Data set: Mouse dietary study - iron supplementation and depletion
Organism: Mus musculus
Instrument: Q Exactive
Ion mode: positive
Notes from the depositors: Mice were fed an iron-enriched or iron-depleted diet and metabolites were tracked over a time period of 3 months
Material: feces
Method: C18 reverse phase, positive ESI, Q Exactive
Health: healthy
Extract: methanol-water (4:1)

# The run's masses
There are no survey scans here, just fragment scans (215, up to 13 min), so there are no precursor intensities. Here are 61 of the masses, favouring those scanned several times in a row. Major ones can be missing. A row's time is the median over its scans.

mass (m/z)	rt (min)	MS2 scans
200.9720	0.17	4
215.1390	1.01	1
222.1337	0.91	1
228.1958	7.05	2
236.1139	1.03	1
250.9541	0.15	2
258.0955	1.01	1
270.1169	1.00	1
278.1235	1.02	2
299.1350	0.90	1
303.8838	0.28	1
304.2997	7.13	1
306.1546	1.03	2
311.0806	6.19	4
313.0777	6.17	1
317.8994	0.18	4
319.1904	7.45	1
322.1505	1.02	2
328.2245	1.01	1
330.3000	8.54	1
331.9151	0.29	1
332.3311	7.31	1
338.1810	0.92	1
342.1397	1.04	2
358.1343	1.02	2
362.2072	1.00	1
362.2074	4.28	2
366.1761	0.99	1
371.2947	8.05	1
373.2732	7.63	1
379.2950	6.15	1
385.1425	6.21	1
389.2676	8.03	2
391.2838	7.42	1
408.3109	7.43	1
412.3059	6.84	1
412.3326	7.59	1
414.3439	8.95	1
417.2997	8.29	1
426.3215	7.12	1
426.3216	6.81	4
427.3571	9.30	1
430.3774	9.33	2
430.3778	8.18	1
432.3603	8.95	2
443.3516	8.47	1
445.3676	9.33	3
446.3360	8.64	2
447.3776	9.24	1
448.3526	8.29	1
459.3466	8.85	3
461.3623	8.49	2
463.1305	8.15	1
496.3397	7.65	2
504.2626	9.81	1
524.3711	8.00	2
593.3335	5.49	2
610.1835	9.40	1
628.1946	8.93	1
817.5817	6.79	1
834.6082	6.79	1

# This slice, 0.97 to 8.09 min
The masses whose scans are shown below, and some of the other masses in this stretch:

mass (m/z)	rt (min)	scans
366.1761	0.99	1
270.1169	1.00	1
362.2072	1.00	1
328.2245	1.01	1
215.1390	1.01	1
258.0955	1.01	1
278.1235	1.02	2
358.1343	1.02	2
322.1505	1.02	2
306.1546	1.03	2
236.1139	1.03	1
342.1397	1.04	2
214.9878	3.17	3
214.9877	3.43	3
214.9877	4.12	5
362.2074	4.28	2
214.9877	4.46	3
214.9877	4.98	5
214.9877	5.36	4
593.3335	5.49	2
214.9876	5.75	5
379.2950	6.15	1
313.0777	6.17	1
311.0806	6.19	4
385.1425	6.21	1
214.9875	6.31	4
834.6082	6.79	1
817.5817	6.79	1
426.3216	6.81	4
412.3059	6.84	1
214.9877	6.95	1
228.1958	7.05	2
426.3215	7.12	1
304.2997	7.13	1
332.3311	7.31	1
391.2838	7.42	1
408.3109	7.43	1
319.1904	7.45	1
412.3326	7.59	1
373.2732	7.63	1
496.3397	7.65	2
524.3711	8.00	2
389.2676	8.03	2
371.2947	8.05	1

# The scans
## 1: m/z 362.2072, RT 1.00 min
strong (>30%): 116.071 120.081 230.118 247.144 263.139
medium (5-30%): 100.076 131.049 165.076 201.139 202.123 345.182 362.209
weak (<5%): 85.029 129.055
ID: Tentatively Val-Phe-Pro, CC(C)C(N)C(=O)NC(Cc1ccccc1)C(=O)N1CCCC1C(=O)O or a related isomer (C19H27N3O4, [M+H]+). Estimated probability 0.52. Likely class: Carboxylic acids and derivatives.
Peak formulas, by exact mass: m/z 362.209 C19H28N3O4+ precursor | m/z 345.182 C19H25N2O4+ (loss of NH3) | m/z 263.139 C14H19N2O3+ (loss of C5H9NO) | m/z 247.144 C14H19N2O2+ (loss of C5H9NO2) | m/z 230.118 C14H16NO2+ (loss of C5H12N2O2) | m/z 202.123 C13H16NO+ (loss of C6H12N2O3) | m/z 201.139 C13H17N2+ (loss of C6H11NO4) | m/z 131.049 C9H7O+ | m/z 129.055 C6H9O3+ | m/z 120.081 C8H10N+ | m/z 116.071 C5H10NO2+ | m/z 100.076 C5H10NO+

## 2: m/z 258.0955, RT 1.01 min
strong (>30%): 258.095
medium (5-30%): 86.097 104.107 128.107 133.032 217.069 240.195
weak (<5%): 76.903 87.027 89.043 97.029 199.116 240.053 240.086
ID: The ion is C9H17NNaO6+. Another ion of the same compound would help confirm this.

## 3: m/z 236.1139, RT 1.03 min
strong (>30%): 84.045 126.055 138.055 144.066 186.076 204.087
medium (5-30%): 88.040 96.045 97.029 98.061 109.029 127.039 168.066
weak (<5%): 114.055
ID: Likely Methyl 2-acetamido-2-deoxy-glucopyranoside, COC1OC(CO)C(O)C(O)C1NC(C)=O or a close isomer (C9H17NO6, [M+H]+). Estimated probability 0.77. Likely class: Organooxygen compounds.
Peak formulas, by exact mass: m/z 204.087 C8H14NO5+ (loss of CH4O) | m/z 186.076 C8H12NO4+ | m/z 168.066 C8H10NO3+ | m/z 144.066 C6H10NO3+ (loss of C3H8O3) | m/z 138.055 C7H8NO2+ | m/z 127.039 C6H7O3+ | m/z 126.055 C6H8NO2+ | m/z 114.055 C5H8NO2+ (loss of C4H10O4) | m/z 109.029 C6H5O2+ | m/z 98.061 C5H8NO+ (loss of C4H10O5) | m/z 97.029 C5H5O2+ | m/z 96.045 C5H6NO+ | m/z 88.040 C3H6NO2+ (loss of C6H12O4) | m/z 84.045 C4H6NO+ (loss of C5H12O5)

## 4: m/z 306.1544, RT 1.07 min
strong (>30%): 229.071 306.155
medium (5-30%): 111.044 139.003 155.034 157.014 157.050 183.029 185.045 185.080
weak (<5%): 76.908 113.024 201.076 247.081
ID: Best ion formula, uncertain: C13H24NO7+. Estimated probability 0.81.
Peak formulas, by exact mass: m/z 306.155 C13H24NO7+ precursor | m/z 247.081 C10H15O7+ (loss of C3H9N) | m/z 229.071 C10H13O6+ | m/z 201.076 C9H13O5+ (loss of C4H11NO2) | m/z 185.080 C9H13O4+ (loss of C4H11NO3) | m/z 157.050 C7H9O4+ (loss of C6H15NO3) | m/z 157.014 C6H5O5+ | m/z 155.034 C7H7O4+ | m/z 113.024 C5H5O3+ (loss of C8H19NO4) | m/z 111.044 C6H7O2+ (loss of C7H17NO5)

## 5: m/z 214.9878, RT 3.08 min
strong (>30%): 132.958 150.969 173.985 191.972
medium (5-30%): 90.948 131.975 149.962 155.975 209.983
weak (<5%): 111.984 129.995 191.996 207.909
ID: Reads as inorganic or metal-containing ion. Estimated probability 0.80.

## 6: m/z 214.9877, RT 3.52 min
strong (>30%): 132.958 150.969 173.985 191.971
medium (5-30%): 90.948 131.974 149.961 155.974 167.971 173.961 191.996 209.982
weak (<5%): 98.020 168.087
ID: Reads as inorganic or metal-containing ion. Estimated probability 0.80.

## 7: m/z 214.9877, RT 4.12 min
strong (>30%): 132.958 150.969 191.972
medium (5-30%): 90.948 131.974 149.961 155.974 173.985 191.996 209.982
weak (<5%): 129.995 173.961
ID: Reads as inorganic or metal-containing ion. Estimated probability 0.80.

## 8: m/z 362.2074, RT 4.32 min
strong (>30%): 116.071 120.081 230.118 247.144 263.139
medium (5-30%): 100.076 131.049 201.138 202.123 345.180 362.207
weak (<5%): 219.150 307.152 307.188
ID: Tentatively Val-Phe-Pro, CC(C)C(N)C(=O)NC(Cc1ccccc1)C(=O)N1CCCC1C(=O)O or a related isomer (C19H27N3O4, [M+H]+). Estimated probability 0.52. Likely class: Carboxylic acids and derivatives.
Peak formulas, by exact mass: m/z 362.207 C19H28N3O4+ precursor | m/z 345.180 C19H25N2O4+ (loss of NH3) | m/z 263.139 C14H19N2O3+ (loss of C5H9NO) | m/z 247.144 C14H19N2O2+ (loss of C5H9NO2) | m/z 230.118 C14H16NO2+ (loss of C5H12N2O2) | m/z 202.123 C13H16NO+ (loss of C6H12N2O3) | m/z 201.138 C13H17N2+ (loss of C6H11NO4) | m/z 131.049 C9H7O+ | m/z 120.081 C8H10N+ | m/z 116.071 C5H10NO2+ | m/z 100.076 C5H10NO+

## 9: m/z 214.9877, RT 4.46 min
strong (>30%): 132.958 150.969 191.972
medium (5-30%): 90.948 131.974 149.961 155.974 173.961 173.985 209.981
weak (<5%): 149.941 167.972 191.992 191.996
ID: Reads as inorganic or metal-containing ion. Estimated probability 0.80.

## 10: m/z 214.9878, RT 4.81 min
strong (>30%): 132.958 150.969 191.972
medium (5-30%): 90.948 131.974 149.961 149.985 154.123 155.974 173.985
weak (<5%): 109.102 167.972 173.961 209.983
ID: Reads as inorganic or metal-containing ion. Estimated probability 0.80.

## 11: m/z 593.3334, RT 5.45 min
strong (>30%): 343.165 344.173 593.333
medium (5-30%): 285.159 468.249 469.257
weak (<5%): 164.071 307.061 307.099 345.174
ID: Likely formula C33H44N4O6 ([M+H]+, ion C33H45N4O6+). Estimated probability 0.74. Likely class: Tetrapyrroles and derivatives.
Peak formulas, by exact mass: m/z 593.333 C33H45N4O6+ precursor | m/z 468.249 C26H34N3O5+ (loss of C7H11NO) | m/z 344.173 C19H24N2O4+• | m/z 343.165 C19H23N2O4+ | m/z 285.159 C17H21N2O2+
Possible structures for C33H44N4O6 [M+H]+ (probability): CCC1=C(C)C(Cc2[nH]c(C=C3N=C(CC4NC(=O)C(C)C4CC)C(C)=C3CCC(=O)O)c(CCC(=O)O)c2C)NC1=O (in silico), p=0.16 | none of these, p=0.84

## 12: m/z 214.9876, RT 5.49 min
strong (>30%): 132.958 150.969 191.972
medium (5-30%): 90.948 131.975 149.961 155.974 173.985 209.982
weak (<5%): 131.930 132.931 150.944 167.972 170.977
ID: Reads as inorganic or metal-containing ion. Estimated probability 0.80.

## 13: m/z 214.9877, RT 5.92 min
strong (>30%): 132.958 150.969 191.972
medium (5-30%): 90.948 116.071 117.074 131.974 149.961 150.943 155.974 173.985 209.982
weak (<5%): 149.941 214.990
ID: Reads as inorganic or metal-containing ion. Estimated probability 0.80.

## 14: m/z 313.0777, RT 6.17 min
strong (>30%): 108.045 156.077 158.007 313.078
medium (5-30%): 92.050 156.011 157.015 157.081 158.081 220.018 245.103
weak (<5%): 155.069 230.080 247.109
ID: Low-mass fragments fit 156.077 C6H10N3O2+, 108.045 C6H6NO+, 92.050 C6H6N+. No formula scored well. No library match.

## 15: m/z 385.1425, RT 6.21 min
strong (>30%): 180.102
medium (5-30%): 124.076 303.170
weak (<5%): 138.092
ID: Candidate ion formulas, none certain: C17H25N2O6S+ 0.38. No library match.

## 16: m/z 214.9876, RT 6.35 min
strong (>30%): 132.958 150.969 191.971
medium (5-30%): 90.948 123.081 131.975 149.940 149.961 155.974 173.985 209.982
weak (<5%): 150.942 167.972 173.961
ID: Reads as inorganic or metal-containing ion. Estimated probability 0.80.

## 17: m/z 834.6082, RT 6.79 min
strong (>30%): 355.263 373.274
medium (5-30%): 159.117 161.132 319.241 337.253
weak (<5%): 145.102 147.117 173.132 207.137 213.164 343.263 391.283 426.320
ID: Best ion formula, uncertain: C48H84NO10+. Estimated probability 0.62.
Peak formulas, by exact mass: m/z 391.283 C24H39O4+ | m/z 373.274 C24H37O3+ | m/z 355.263 C24H35O2+ | m/z 337.253 C24H33O+ | m/z 161.132 C12H17+ | m/z 159.117 C12H15+

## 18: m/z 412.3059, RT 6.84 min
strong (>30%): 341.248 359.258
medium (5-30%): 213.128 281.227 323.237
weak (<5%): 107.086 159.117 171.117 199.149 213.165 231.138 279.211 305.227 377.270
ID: Tentatively Norcholic acid, CC(CC(=O)O)C1CCC2C3C(O)CC4CC(O)CCC4(C)C3CC(O)C12C (C23H38O5, [M+NH4]+). Estimated probability 0.53. Likely class: Steroids and steroid derivatives.
Peak formulas, by exact mass: m/z 359.258 C23H35O3+ (loss of 2 H2O + NH3) | m/z 341.248 C23H33O2+ | m/z 323.237 C23H31O+ | m/z 281.227 C21H29+ | m/z 279.211 C21H27+ | m/z 213.128 C15H17O+
Possible structures for C23H38O5 [M+NH4]+ (probability): Norcholic acid, CC(CC(=O)O)C1CCC2C3C(O)CC4CC(O)CCC4(C)C3CC(O)C12C, p=0.53 | CC(CCC(=O)O)C1CCC2C1C(O)CC1C2C(O)CC2CC(O)CCC21C, p=0.08 | CC(CCC(=O)O)C1CCC2C3C(O)CC4CC(O)CCC4C3CC(O)C12C, p=0.05 | Noravicholic acid, CC(CC(=O)O)C1C(O)CC2C3C(O)CC4CC(O)CCC4(C)C3CCC21C, p=0.04 | CC(CCC(=O)O)C1C(O)CC2C1CCC1C2C(O)CC2CC(O)CCC21C, p=0.04 | none of these, p=0.26

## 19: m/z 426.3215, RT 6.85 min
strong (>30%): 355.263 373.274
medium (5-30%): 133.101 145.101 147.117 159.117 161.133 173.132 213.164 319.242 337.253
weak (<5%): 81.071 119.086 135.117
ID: [M+NH4]+ of C24H40O5, probably Muricholic acid, CC(CCC(=O)O)C1CCC2C3C(O)C(O)C4CC(O)CCC4(C)C3CCC12C. Estimated probability 0.73. Likely class: Steroids and steroid derivatives.
Peak formulas, by exact mass: m/z 373.274 C24H37O3+ (loss of 2 H2O + NH3) | m/z 355.263 C24H35O2+ | m/z 337.253 C24H33O+ | m/z 213.164 C16H21+ | m/z 173.132 C13H17+ | m/z 161.133 C12H17+ | m/z 159.117 C12H15+ | m/z 147.117 C11H15+ | m/z 145.101 C11H13+ | m/z 135.117 C10H15+ | m/z 133.101 C10H13+ | m/z 119.086 C9H11+ | m/z 81.071 C6H9+
Possible structures for C24H40O5 [M+NH4]+ (probability): Muricholic acid, CC(CCC(=O)O)C1CCC2C3C(O)C(O)C4CC(O)CCC4(C)C3CCC12C, p=0.73 | CC(CCC(=O)O)C1CCC2C3C(O)CC4CC(O)CCC4(C)C3C(O)CC12C, p=0.05 | none of these, p=0.22

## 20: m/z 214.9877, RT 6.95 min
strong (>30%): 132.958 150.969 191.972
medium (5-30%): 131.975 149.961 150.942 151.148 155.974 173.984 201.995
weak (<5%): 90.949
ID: Reads as inorganic or metal-containing ion. Estimated probability 0.80.

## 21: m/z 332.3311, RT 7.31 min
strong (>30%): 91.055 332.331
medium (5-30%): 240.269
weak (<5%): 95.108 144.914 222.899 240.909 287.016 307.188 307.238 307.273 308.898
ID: Tentatively Benzyl-dimethyl-tetradecylammonium, CCCCCCCCCCCCCC[N+](C)(C)Cc1ccccc1 or a related isomer (C23H42N, [M]+). Estimated probability 0.62. Likely class: Benzene and substituted derivatives.
Peak formulas, by exact mass: m/z 332.331 C23H42N+ precursor | m/z 240.269 C16H34N+ (loss of C7H8) | m/z 91.055 C7H7+

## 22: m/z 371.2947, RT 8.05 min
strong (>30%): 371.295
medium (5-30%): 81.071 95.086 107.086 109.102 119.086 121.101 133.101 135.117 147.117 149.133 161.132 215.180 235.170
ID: Likely Methyl Deoxycholate, COC(=O)CCC(C)C1CCC2C3CCC4CC(O)CCC4(C)C3CC(O)C12C or a close isomer (C25H42O4, [M+H-2H2O]+). Estimated probability 0.84. Likely class: Steroids and steroid derivatives.
Peak formulas, by exact mass: m/z 371.295 C25H39O2+ precursor | m/z 235.170 C15H23O2+ (loss of C10H16) | m/z 215.180 C16H23+ (loss of C9H16O2) | m/z 161.132 C12H17+ | m/z 149.133 C11H17+ | m/z 147.117 C11H15+ | m/z 135.117 C10H15+ | m/z 133.101 C10H13+ | m/z 121.101 C9H13+ | m/z 119.086 C9H11+ | m/z 109.102 C8H13+ | m/z 107.086 C8H11+ | m/z 95.086 C7H11+ | m/z 81.071 C6H9+
Possible structures (probability): Methyl Deoxycholate, COC(=O)CCC(C)C1CCC2C3CCC4CC(O)CCC4(C)C3CC(O)C12C as [M+H-2H2O]+, p=0.48 | COC(=O)CCC(C)C1CCC2C3C(O)CC4CC(O)CCC4(C)C3CCC12C as [M+H-2H2O]+, p=0.06 | COC(=O)CCC(C)C1CCC2C3CCC4C=CCCC4(C)C3CC(O)C12C as [M+H-H2O]+, p=0.05 | COC(=O)CCC(C)C1CCC2C3CCC4CC(O)CCC4(C)C3C(O)CC12C as [M+H-2H2O]+, p=0.05 | CC(CCC(=O)O)C1(C)CCC2C3C(O)CC4CC(O)CCC4(C)C3CCC21C as [M+H-2H2O]+, p=0.03 | none of these, p=0.33

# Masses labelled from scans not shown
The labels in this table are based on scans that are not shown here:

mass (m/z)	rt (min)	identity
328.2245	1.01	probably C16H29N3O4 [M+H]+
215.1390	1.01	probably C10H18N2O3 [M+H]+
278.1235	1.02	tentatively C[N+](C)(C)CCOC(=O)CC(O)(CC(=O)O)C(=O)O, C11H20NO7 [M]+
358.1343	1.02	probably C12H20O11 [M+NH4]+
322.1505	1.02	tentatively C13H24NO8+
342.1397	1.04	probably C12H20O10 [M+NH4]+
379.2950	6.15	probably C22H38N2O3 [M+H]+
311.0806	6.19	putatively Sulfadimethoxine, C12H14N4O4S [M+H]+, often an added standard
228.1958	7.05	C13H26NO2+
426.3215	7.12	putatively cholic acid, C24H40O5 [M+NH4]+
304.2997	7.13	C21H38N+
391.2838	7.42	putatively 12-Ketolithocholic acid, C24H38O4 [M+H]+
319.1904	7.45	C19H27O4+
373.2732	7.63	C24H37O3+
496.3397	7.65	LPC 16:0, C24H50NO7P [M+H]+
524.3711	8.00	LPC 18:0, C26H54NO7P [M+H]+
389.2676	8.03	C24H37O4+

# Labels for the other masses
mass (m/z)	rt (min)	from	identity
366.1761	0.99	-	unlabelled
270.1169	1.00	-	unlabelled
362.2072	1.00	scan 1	tentatively Val-Phe-Pro or an isomer, C19H27N3O4 [M+H]+
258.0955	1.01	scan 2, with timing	probably [M+Na]+ of the molecule that gives 236.1139 (likely Methyl 2-acetamido-2-deoxy-glucopyranoside or an isomer)
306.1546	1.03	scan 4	tentatively C13H24NO7+
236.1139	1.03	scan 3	likely Methyl 2-acetamido-2-deoxy-glucopyranoside or an isomer, C9H17NO6 [M+H]+
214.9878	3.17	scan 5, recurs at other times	probably an inorganic or metal-containing ion (perhaps background, or a peak's tail)
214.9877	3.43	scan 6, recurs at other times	probably an inorganic or metal-containing ion (perhaps background, or a peak's tail)
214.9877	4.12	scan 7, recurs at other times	probably an inorganic or metal-containing ion (perhaps background, or a peak's tail)
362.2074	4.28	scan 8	tentatively Val-Phe-Pro or an isomer, C19H27N3O4 [M+H]+
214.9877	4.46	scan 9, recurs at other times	probably an inorganic or metal-containing ion (perhaps background, or a peak's tail)
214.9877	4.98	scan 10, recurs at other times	probably an inorganic or metal-containing ion (perhaps background, or a peak's tail)
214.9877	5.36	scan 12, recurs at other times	probably an inorganic or metal-containing ion (perhaps background, or a peak's tail)
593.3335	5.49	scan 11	probably C33H44N4O6 [M+H]+
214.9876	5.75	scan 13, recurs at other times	probably an inorganic or metal-containing ion (perhaps background, or a peak's tail)
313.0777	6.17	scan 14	unlabelled
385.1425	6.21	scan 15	unlabelled
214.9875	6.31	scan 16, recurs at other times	probably an inorganic or metal-containing ion (perhaps background, or a peak's tail)
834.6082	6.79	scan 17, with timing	probably [2M+NH4]+ of the molecule that gives 426.3216 (likely Muricholic acid)
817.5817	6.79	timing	probably [2M+H]+ of the molecule that gives 426.3216 (likely Muricholic acid)
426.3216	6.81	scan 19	likely Muricholic acid, C24H40O5 [M+NH4]+
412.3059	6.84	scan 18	tentatively Norcholic acid, C23H38O5 [M+NH4]+
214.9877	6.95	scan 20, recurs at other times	probably an inorganic or metal-containing ion (perhaps background, or a peak's tail)
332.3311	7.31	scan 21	tentatively Benzyl-dimethyl-tetradecylammonium or an isomer, C23H42N [M]+, usually a lab contaminant
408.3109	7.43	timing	probably [M+NH4]+ of the molecule that gives 391.2838 (putatively 12-Ketolithocholic acid)
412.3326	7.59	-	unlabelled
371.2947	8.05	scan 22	likely Methyl Deoxycholate or an isomer, C25H42O4 [M+H-2H2O]+

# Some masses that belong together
- At 1.03 min, 2 masses probably come from one molecule, likely Methyl 2-acetamido-2-deoxy-glucopyranoside or an isomer (C9H17NO6): 236.1139 [M+H]+ and 258.0955 [M+Na]+.
- At 6.81 min, 3 masses probably come from one molecule, likely Muricholic acid (C24H40O5): 426.3216 [M+NH4]+, 817.5817 [2M+H]+ and 834.6082 [2M+NH4]+.
- At 7.42 min, 2 masses probably come from one molecule, putatively 12-Ketolithocholic acid (C24H38O4): 391.2838 [M+H]+ and 408.3109 [M+NH4]+.